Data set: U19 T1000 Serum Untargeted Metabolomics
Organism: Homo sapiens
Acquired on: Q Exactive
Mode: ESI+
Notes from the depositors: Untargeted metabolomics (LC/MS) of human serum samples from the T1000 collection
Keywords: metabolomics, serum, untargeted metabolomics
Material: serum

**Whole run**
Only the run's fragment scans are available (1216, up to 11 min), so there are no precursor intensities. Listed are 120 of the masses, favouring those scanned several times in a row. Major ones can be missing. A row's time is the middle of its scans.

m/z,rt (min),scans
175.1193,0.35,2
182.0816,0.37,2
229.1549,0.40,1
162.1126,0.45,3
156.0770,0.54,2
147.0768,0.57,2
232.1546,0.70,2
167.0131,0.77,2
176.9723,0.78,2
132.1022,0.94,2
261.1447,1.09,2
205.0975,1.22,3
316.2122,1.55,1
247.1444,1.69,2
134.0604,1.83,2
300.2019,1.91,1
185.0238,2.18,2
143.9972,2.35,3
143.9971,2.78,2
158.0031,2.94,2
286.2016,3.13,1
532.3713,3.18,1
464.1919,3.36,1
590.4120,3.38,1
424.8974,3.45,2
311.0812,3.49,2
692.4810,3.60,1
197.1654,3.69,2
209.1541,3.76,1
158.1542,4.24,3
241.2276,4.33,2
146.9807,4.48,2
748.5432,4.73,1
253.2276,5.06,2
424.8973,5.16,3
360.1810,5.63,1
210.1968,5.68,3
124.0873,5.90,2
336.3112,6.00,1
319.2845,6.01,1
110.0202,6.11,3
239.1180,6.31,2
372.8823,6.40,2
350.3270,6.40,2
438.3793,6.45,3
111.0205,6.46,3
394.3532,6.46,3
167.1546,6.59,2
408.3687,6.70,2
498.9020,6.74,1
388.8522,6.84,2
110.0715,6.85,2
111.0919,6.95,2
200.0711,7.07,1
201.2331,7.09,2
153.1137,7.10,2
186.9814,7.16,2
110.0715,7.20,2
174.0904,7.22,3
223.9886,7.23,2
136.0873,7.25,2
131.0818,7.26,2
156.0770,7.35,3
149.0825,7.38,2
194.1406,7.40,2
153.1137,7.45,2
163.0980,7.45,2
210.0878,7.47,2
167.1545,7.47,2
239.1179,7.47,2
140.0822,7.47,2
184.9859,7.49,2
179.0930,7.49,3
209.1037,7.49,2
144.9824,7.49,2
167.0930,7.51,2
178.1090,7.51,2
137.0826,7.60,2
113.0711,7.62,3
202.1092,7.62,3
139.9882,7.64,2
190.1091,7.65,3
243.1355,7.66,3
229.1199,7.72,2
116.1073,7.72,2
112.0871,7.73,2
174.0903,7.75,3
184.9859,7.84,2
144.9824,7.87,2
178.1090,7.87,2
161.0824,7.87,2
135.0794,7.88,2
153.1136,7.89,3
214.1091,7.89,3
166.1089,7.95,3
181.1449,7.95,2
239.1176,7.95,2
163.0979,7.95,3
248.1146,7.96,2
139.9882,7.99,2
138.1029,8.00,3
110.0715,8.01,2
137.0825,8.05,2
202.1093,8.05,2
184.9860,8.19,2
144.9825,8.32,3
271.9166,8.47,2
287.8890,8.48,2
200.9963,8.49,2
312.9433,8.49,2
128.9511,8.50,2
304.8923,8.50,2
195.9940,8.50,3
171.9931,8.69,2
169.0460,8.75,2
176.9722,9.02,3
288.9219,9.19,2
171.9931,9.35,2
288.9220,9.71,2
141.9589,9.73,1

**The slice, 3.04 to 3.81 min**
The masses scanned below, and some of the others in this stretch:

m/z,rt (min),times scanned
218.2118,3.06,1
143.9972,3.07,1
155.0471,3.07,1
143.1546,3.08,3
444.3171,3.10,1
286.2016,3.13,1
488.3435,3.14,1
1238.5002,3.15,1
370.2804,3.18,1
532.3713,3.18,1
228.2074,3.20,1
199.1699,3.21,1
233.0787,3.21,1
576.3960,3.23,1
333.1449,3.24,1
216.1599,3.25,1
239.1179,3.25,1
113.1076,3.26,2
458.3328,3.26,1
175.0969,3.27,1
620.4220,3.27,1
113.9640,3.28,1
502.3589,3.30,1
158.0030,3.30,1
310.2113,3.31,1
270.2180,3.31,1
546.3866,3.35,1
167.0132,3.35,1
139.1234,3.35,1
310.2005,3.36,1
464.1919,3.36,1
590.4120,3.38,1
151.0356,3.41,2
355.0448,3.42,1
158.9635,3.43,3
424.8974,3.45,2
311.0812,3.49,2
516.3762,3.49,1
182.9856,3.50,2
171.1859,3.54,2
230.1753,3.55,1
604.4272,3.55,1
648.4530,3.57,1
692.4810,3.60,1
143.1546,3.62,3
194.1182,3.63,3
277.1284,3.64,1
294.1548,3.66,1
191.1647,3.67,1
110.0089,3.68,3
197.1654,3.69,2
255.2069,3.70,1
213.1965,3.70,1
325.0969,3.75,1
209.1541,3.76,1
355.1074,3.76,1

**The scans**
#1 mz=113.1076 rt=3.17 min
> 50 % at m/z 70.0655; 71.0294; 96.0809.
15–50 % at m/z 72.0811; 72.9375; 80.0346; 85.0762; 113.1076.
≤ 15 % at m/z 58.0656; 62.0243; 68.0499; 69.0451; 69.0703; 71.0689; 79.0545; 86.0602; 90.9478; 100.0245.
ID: Ion formula C6H13N2+; adduct and structure open.
Assigned peaks: 113.1076 C6H13N2+ (precursor); 96.0809 C6H10N+; 85.0762 C4H9N2+; 72.0811 C4H10N+; 70.0655 C4H8N+; 69.0451 C3H5N2+; 68.0499 C4H6N+; 58.0656 C3H8N+

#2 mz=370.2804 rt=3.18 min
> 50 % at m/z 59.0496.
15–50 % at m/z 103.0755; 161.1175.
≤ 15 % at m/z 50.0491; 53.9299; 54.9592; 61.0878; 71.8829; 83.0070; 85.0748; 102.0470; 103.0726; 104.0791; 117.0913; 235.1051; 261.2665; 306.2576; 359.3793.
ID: C17H40NO7+; most likely C17H36O7 as [M+NH4]+. No structure assigned. This scan alone may not settle the call.
Structure candidates for C17H36O7 [M+NH4]+, most likely first: CC(O)COC(C)COC(C)COC(C)COC(C)COCCO (in silico), p=9%; CC(CO)OCC(C)OCC(C)OCC(C)OCC(C)OCCO (in silico), p=3%; none of these, p=88%
Assigned peaks: 161.1175 C8H17O3+; 117.0913 C6H13O2+; 103.0755 C5H11O2+; 59.0496 C3H7O+

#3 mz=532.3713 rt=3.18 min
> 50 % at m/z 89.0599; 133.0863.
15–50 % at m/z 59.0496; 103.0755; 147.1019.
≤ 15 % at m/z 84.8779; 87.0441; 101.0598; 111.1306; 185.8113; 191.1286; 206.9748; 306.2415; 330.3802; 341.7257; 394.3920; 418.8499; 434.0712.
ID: C24H54NO11+; most likely C24H50O11 as [M+NH4]+. No structure assigned.
Structure candidates for C24H50O11 [M+NH4]+, most likely first: COCCOCCOCCOCCOCCOCCOCCOCCOCCOCCOC(C)C, p=17%; none of these, p=83%
Assigned peaks: 191.1286 C9H19O4+; 147.1019 C7H15O3+; 133.0863 C6H13O3+; 103.0755 C5H11O2+; 101.0598 C5H9O2+; 89.0599 C4H9O2+; 87.0441 C4H7O2+; 59.0496 C3H7O+

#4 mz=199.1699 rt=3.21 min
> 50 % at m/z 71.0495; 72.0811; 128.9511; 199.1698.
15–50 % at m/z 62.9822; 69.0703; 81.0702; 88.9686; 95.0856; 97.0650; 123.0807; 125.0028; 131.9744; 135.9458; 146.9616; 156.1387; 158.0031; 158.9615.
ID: Tentative composition C12H23O2+. Much of the strong signal is not assigned to this ion.

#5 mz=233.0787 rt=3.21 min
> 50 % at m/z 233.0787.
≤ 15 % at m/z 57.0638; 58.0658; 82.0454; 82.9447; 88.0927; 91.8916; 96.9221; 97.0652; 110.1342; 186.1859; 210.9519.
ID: Ion formula C11H14NaO4+; adduct and structure open. This scan alone may not settle the call.

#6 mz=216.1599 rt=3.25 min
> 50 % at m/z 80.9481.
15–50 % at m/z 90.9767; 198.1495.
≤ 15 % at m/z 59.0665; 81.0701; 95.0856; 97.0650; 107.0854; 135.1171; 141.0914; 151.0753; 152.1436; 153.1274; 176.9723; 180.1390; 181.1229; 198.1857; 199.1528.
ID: Ion formula C11H22NO3+; adduct and structure open. Much of the strong signal is not assigned to this ion.

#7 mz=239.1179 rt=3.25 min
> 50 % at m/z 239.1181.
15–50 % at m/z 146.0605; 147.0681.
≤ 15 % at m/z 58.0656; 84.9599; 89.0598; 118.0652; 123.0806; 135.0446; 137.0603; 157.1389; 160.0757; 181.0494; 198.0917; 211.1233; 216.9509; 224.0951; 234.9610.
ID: C15H15N2O+; most likely C15H14N2O as [M+H]+. No structure assigned. This scan alone may not settle the call.
Structure candidates for C15H14N2O [M+H]+, most likely first: Semaxanib, Cc1cc(C)c(C=C2C(O)=Nc3ccccc32)[nH]1, p=11%; none of these, p=89%
Assigned peaks: 239.1181 C15H15N2O+ (precursor); 224.0951 C14H12N2O+•; 211.1233 C14H15N2+; 198.0917 C13H12NO+; 160.0757 C10H10NO+; 147.0681 C9H9NO+•; 146.0605 C9H8NO+; 123.0806 C8H11O+; 118.0652 C8H8N+; 58.0656 C3H8N+

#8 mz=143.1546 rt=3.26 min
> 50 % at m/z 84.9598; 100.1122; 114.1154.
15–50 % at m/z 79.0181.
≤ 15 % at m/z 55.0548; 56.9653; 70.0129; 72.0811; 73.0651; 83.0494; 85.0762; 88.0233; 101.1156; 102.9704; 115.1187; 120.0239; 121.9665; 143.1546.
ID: C8H19N2+; most likely C8H18N2 as [M+H]+. No structure assigned.

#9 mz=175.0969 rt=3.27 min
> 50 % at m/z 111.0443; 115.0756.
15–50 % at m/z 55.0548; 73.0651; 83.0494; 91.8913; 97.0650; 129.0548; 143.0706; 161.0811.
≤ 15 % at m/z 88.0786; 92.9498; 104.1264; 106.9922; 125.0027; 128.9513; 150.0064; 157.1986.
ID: Likely Dimethyl adipate, COC(=O)CCCCC(=O)OC (C8H14O4, [M+H]+).
Structure candidates for C8H14O4 [M+H]+, most likely first: Dimethyl adipate, COC(=O)CCCCC(=O)OC, p=76%; none of these, p=24%
Assigned peaks: 161.0811 C7H13O4+; 143.0706 C7H11O3+; 129.0548 C6H9O3+; 115.0756 C6H11O2+ (*CCCCC(=O)OC); 111.0443 C6H7O2+; 97.0650 C6H9O+; 83.0494 C5H7O+; 73.0651 C4H9O+; 55.0548 C4H7+

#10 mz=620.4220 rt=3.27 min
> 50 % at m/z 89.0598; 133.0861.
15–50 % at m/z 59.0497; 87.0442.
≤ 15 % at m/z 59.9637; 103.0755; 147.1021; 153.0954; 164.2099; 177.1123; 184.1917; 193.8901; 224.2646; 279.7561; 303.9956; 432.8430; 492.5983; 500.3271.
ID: C28H62NO13+; most likely C28H58O13 as [M+NH4]+. No structure assigned. Class: Organooxygen compounds.
Structure candidates for C28H58O13 [M+NH4]+, most likely first: COCCOCCOCCOCCOCCOCCOCCOCCOCCOCCOCCOCCOC(C)C, p=10%; none of these, p=90%
Assigned peaks: 177.1123 C8H17O4+; 147.1021 C7H15O3+; 133.0861 C6H13O3+; 103.0755 C5H11O2+; 89.0598 C4H9O2+; 87.0442 C4H7O2+; 59.0497 C3H7O+

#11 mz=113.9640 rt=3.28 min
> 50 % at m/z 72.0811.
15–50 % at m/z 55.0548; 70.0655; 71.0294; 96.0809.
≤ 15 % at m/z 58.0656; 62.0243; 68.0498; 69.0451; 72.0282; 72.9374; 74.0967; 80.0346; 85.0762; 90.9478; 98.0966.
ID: Unknown.

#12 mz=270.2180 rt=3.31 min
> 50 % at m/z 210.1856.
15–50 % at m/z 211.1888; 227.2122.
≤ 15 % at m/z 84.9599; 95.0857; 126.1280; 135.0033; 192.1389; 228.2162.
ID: C14H28N3O2+; most likely C14H27N3O2 as [M+H]+. No structure assigned.
Assigned peaks: 227.2122 C13H27N2O+; 210.1856 C13H24NO+; 95.0857 C7H11+

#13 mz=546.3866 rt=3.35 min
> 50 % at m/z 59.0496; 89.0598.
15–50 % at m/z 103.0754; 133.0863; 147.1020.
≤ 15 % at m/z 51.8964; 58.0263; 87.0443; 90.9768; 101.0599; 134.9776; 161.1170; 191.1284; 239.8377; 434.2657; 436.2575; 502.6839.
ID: Tentative composition C25H56NO11+.
Structure candidates for C25H52O11 [M+NH4]+, most likely first: CCCCOCCOCCOCCOCCOCCOCCOCCOCCOCCOCCOC, p=24%; none of these, p=76%
Assigned peaks: 191.1284 C9H19O4+; 161.1170 C8H17O3+; 147.1020 C7H15O3+; 133.0863 C6H13O3+; 103.0754 C5H11O2+; 101.0599 C5H9O2+; 89.0598 C4H9O2+; 87.0443 C4H7O2+; 59.0496 C3H7O+

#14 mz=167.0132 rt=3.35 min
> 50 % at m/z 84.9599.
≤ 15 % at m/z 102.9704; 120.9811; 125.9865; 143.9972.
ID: Reads as inorganic or metal-containing ion.

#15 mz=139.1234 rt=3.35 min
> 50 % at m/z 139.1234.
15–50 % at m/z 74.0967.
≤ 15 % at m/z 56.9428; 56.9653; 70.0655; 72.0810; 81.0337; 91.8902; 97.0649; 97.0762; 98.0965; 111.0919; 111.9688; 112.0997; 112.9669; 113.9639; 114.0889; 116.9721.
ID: Tentative composition C8H15N2+. This spectrum alone may not be enough to confirm it.
Assigned peaks: 139.1234 C8H15N2+ (precursor); 111.0919 C6H11N2+; 98.0965 C6H12N+; 97.0762 C5H9N2+; 74.0967 C4H12N+; 72.0810 C4H10N+; 70.0655 C4H8N+

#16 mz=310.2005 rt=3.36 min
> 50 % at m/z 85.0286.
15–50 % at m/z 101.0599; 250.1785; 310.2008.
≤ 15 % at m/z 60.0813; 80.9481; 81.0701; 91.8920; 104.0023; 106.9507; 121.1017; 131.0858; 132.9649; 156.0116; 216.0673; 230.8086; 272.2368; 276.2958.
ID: Tentative composition C17H28NO4+. This scan alone may not settle the call.
Assigned peaks: 310.2008 C17H28NO4+ (precursor); 131.0858 C10H11+; 121.1017 C9H13+; 101.0599 C5H9O2+; 85.0286 C4H5O2+; 81.0701 C6H9+; 60.0813 C3H10N+

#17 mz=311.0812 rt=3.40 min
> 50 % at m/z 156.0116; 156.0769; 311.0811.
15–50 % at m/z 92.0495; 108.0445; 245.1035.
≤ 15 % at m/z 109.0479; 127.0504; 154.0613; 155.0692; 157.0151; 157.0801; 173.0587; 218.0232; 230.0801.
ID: [M+H]+ of Sulfadimethoxine (C12H14N4O4S); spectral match. COc1cc(NS(=O)(=O)c2ccc(N)cc2)nc(OC)n1 Ambiguous: Sulfadoxine (COc1ncnc(NS(=O)(=O)c2ccc(N)cc2)c1OC) fits too.
Assigned peaks: 311.0811 C12H15N4O4S+ (precursor); 245.1035 C12H13N4O2+; 218.0232 C6H8N3O4S+; 156.0769 C6H10N3O2+; 156.0116 C6H6NO2S+; 154.0613 C6H8N3O2+; 127.0504 C5H7N2O2+; 108.0445 C6H6NO+; 92.0495 C6H6N+

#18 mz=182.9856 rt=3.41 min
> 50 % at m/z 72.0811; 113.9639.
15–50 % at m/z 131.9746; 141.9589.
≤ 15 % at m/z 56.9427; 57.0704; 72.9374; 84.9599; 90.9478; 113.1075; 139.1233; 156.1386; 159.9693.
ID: Likely iron adduct ion: FeC5H7N2O2+.

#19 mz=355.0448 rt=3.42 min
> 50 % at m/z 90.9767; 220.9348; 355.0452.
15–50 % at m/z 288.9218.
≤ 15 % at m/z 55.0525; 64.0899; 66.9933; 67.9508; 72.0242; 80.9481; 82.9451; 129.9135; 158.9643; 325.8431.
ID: Appears at about the same time as scan 17, and together they fit one molecule, C12H14N4O4S, as [M+H]+ there and [M+2Na-H]+ here. Going by this scan only: Reads as inorganic or metal-containing ion.

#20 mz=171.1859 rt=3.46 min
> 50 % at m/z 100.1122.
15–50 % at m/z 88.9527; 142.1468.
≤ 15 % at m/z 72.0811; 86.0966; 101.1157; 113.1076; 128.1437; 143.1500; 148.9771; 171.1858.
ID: C10H23N2+; most likely C10H22N2 as [M+H]+. No structure assigned.
Structure candidates for C10H22N2 [M+H]+, most likely first: N,N,N',N'-tetraethylethene-1,2-diamine, CCN(C=CN(CC)CC)CC, p=17%; none of these, p=83%
Assigned peaks: 171.1858 C10H23N2+ (precursor); 128.1437 C8H18N+; 113.1076 C6H13N2+; 100.1122 C6H14N+; 86.0966 C5H12N+; 72.0811 C4H10N+

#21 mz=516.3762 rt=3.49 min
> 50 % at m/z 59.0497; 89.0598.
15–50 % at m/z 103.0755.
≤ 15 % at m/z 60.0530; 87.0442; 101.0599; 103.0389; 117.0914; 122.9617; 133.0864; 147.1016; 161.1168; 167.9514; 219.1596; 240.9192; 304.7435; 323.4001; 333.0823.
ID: By mass alone: 147.1016 C7H15O3+, 133.0864 C6H13O3+, 117.0914 C6H13O2+, 103.0755 C5H11O2+, 103.0389 C4H7O3+, 101.0599 C5H9O2+, 89.0598 C4H9O2+, 87.0442 C4H7O2+, 59.0497 C3H7O+. Often a marker: 89.0598 (polyethylene glycol unit); isomers are possible.

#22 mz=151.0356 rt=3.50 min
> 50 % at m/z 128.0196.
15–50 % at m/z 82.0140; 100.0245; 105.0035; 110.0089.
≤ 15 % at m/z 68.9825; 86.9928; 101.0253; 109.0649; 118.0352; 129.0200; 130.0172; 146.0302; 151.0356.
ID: Likely magnesium adduct ion: MgC5H7N2O2+.

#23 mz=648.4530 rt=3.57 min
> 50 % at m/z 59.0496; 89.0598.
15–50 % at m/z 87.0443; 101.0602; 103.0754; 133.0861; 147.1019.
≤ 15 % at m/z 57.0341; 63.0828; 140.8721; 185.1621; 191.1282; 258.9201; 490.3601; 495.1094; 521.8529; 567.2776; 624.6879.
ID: C30H66NO13+; most likely C30H62O13 as [M+NH4]+. No structure assigned.
Assigned peaks: 191.1282 C9H19O4+; 147.1019 C7H15O3+; 133.0861 C6H13O3+; 103.0754 C5H11O2+; 101.0602 C5H9O2+; 89.0598 C4H9O2+; 87.0443 C4H7O2+; 59.0496 C3H7O+; 57.0341 C3H5O+

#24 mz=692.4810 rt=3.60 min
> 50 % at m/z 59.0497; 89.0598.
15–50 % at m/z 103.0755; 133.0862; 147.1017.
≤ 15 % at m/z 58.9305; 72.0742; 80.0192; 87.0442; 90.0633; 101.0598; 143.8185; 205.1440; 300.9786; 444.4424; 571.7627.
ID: C32H70NO14+; most likely C32H66O14 as [M+NH4]+. No structure assigned. Class: Organooxygen compounds.
Assigned peaks: 444.4424 C27H58NO3+; 205.1440 C10H21O4+; 147.1017 C7H15O3+; 133.0862 C6H13O3+; 103.0755 C5H11O2+; 101.0598 C5H9O2+; 89.0598 C4H9O2+; 87.0442 C4H7O2+; 59.0497 C3H7O+

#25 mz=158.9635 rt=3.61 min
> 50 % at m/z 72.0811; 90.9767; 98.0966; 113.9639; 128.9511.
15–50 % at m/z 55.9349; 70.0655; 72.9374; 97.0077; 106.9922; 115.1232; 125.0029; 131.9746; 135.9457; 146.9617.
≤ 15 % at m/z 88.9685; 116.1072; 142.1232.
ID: Not annotated.

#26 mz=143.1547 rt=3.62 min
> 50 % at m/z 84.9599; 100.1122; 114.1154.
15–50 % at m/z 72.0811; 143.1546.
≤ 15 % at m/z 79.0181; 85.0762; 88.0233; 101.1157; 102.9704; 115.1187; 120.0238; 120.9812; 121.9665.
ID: C8H19N2+; most likely C8H18N2 as [M+H]+. No structure assigned.
Assigned peaks: 143.1546 C8H19N2+ (precursor); 100.1122 C6H14N+; 85.0762 C4H9N2+; 72.0811 C4H10N+

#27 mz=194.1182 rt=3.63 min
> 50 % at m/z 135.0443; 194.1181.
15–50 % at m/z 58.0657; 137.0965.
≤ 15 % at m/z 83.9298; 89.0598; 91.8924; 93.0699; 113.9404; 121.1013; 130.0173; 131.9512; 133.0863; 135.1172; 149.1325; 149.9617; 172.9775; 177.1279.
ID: C11H16NO2+; most likely C11H15NO2 as [M+H]+. No structure assigned.
Assigned peaks: 194.1181 C11H16NO2+ (precursor); 137.0965 C9H13O+; 135.1172 C10H15+; 135.0443 C8H7O2+; 121.1013 C9H13+; 93.0699 C7H9+; 58.0657 C3H8N+

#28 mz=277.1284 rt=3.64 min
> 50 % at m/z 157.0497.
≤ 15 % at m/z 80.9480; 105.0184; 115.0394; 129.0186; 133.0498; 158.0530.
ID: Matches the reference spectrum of Triethyl citrate. Formula C12H20O7, ion [M+H]+, structure CCOC(=O)CC(O)(CC(=O)OCC)C(=O)OCC. A positional isomer or stereoisomer could give the same spectrum.
Assigned peaks: 157.0497 C7H9O4+; 133.0498 C5H9O4+; 129.0186 C5H5O4+; 115.0394 C5H7O3+; 105.0184 C3H5O4+

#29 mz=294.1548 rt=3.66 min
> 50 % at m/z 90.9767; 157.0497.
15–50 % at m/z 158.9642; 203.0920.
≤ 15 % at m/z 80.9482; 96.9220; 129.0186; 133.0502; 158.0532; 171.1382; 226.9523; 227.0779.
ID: Appears at about the same time as scan 28, and together they fit one molecule, C12H20O7, as [M+H]+ there and [M+NH4]+ here. Likely Triethyl citrate, CCOC(=O)CC(O)(CC(=O)OCC)C(=O)OCC (C12H20O7, [M+NH4]+).
Structure candidates for C12H20O7 [M+NH4]+, most likely first: Triethyl citrate, CCOC(=O)CC(O)(CC(=O)OCC)C(=O)OCC, p=89%; none of these, p=11%
Assigned peaks: 203.0920 C9H15O5+; 171.1382 C10H19O2+; 157.0497 C7H9O4+; 133.0502 C5H9O4+; 129.0186 C5H5O4+

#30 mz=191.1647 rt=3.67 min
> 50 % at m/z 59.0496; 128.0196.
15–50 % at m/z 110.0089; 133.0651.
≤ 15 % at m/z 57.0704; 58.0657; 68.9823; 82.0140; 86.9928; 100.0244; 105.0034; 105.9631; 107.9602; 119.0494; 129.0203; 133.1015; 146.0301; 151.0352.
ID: C10H23O3+; most likely C10H22O3 as [M+H]+. No structure assigned. Much of the strong signal is not assigned to this ion.

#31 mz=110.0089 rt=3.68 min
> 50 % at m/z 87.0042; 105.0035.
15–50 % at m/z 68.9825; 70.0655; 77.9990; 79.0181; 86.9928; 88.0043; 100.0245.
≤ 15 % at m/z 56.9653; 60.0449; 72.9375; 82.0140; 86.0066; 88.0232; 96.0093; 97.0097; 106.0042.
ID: Likely magnesium adduct ion: MgC3H4NO2+.

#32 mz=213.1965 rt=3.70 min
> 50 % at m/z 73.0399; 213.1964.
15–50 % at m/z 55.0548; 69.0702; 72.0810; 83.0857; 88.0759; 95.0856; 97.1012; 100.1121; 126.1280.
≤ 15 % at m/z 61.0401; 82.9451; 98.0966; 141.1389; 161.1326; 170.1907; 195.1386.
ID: C12H25N2O+; most likely C12H24N2O as [M+H]+. No structure assigned.
Assigned peaks: 213.1964 C12H25N2O+ (precursor); 170.1907 C11H24N+; 141.1389 C8H17N2+; 126.1280 C8H16N+; 100.1121 C6H14N+; 98.0966 C6H12N+; 97.1012 C7H13+; 95.0856 C7H11+; 88.0759 C4H10NO+; 83.0857 C6H11+; 73.0399 C2H5N2O+; 72.0810 C4H10N+; 69.0702 C5H9+; 55.0548 C4H7+

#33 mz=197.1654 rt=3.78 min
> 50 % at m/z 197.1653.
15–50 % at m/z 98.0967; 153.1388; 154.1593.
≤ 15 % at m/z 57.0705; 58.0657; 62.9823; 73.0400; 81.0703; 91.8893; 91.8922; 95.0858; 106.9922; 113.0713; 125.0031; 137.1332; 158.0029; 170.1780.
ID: Tentative composition C11H21N2O+.
Structure candidates for C11H20N2O [M+H]+, most likely first: CC(C)=CCCC(C)=CCNC(N)=O (in silico), p=15%; none of these, p=85%
Assigned peaks: 197.1653 C11H21N2O+ (precursor); 154.1593 C10H20N+; 153.1388 C9H17N2+; 137.1332 C10H17+; 113.0713 C5H9N2O+; 98.0967 C6H12N+; 95.0858 C7H11+; 81.0703 C6H9+; 73.0400 C2H5N2O+; 58.0657 C3H8N+; 57.0705 C4H9+

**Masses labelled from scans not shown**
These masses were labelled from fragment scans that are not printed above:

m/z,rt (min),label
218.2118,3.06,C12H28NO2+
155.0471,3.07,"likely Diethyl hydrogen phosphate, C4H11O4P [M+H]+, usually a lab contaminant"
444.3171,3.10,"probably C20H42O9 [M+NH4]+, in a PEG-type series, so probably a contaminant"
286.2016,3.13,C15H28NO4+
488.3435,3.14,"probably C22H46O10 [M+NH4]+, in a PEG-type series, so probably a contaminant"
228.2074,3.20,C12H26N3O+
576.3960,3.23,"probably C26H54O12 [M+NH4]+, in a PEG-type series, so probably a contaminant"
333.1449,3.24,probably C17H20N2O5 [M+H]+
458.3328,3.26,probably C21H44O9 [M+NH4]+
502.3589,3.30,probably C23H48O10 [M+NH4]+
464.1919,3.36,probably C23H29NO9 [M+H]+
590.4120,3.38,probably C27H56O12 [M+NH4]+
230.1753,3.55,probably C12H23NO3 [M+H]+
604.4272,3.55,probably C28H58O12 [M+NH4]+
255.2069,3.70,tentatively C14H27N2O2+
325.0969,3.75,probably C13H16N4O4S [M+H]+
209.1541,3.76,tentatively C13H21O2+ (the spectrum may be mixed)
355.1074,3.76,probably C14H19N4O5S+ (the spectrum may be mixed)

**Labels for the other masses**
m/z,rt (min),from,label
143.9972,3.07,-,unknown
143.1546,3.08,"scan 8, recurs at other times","probably C8H18N2 [M+H]+ (perhaps background, or a peak's tail)"
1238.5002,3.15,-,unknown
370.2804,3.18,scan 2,probably C17H36O7 [M+NH4]+
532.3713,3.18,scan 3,"probably C24H50O11 [M+NH4]+, in a PEG-type series, so probably a contaminant"
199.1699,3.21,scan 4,tentatively C12H23O2+ (the spectrum may be mixed)
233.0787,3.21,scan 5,probably C11H14NaO4+
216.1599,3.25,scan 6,probably C11H22NO3+ (the spectrum may be mixed)
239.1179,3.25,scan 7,probably C15H14N2O [M+H]+
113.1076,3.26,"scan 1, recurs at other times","C6H13N2+ (perhaps background, or a peak's tail)"
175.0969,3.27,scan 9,"likely Dimethyl adipate, C8H14O4 [M+H]+, usually a lab contaminant"
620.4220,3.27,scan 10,"probably C28H58O13 [M+NH4]+, in a PEG-type series, so probably a contaminant"
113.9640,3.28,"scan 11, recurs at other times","unknown (perhaps background, or a peak's tail)"
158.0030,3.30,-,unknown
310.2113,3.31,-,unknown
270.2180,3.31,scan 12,probably C14H27N3O2 [M+H]+
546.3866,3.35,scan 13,tentatively C25H56NO11+
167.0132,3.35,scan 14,probably an inorganic or metal-containing ion
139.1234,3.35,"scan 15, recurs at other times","tentatively C8H15N2+ (perhaps background, or a peak's tail)"
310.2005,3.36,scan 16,tentatively C17H28NO4+
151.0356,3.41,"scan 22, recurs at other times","probably a magnesium adduct ion (perhaps background, or a peak's tail)"
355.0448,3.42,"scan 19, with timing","probably [M+2Na-H]+ of the molecule that gives 311.0812 (putatively Sulfadimethoxine or an isomer), often an added standard"
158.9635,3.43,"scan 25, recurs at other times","unknown (perhaps background, or a peak's tail)"
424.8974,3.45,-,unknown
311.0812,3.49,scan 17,"putatively Sulfadimethoxine or an isomer, C12H14N4O4S [M+H]+, often an added standard"
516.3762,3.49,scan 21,unknown
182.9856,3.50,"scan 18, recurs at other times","probably an iron adduct ion (perhaps background, or a peak's tail)"
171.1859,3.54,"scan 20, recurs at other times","probably C10H22N2 [M+H]+ (perhaps background, or a peak's tail)"
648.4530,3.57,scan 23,probably C30H62O13 [M+NH4]+
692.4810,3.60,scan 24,probably C32H66O14 [M+NH4]+
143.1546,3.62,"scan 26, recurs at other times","probably C8H18N2 [M+H]+ (perhaps background, or a peak's tail)"
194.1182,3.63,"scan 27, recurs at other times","probably C11H15NO2 [M+H]+ (perhaps background, or a peak's tail)"
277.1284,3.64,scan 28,"putatively Triethyl citrate, C12H20O7 [M+H]+, usually a lab contaminant"
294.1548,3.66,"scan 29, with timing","probably [M+NH4]+ of the molecule that gives 277.1284 (putatively Triethyl citrate), usually a lab contaminant"
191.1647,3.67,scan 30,probably C10H22O3 [M+H]+ (the spectrum may be mixed)
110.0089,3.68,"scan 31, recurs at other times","probably a magnesium adduct ion (perhaps background, or a peak's tail)"
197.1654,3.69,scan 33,tentatively C11H21N2O+
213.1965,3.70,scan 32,probably C12H24N2O [M+H]+

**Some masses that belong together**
- At 3.49 min, 2 masses probably come from one molecule, putatively Sulfadimethoxine or an isomer (C12H14N4O4S), often an added standard: 311.0812 [M+H]+ and 355.0448 [M+2Na-H]+.
- At 3.64 min, 2 masses probably come from one molecule, putatively Triethyl citrate (C12H20O7), usually a lab contaminant: 277.1284 [M+H]+ and 294.1548 [M+NH4]+.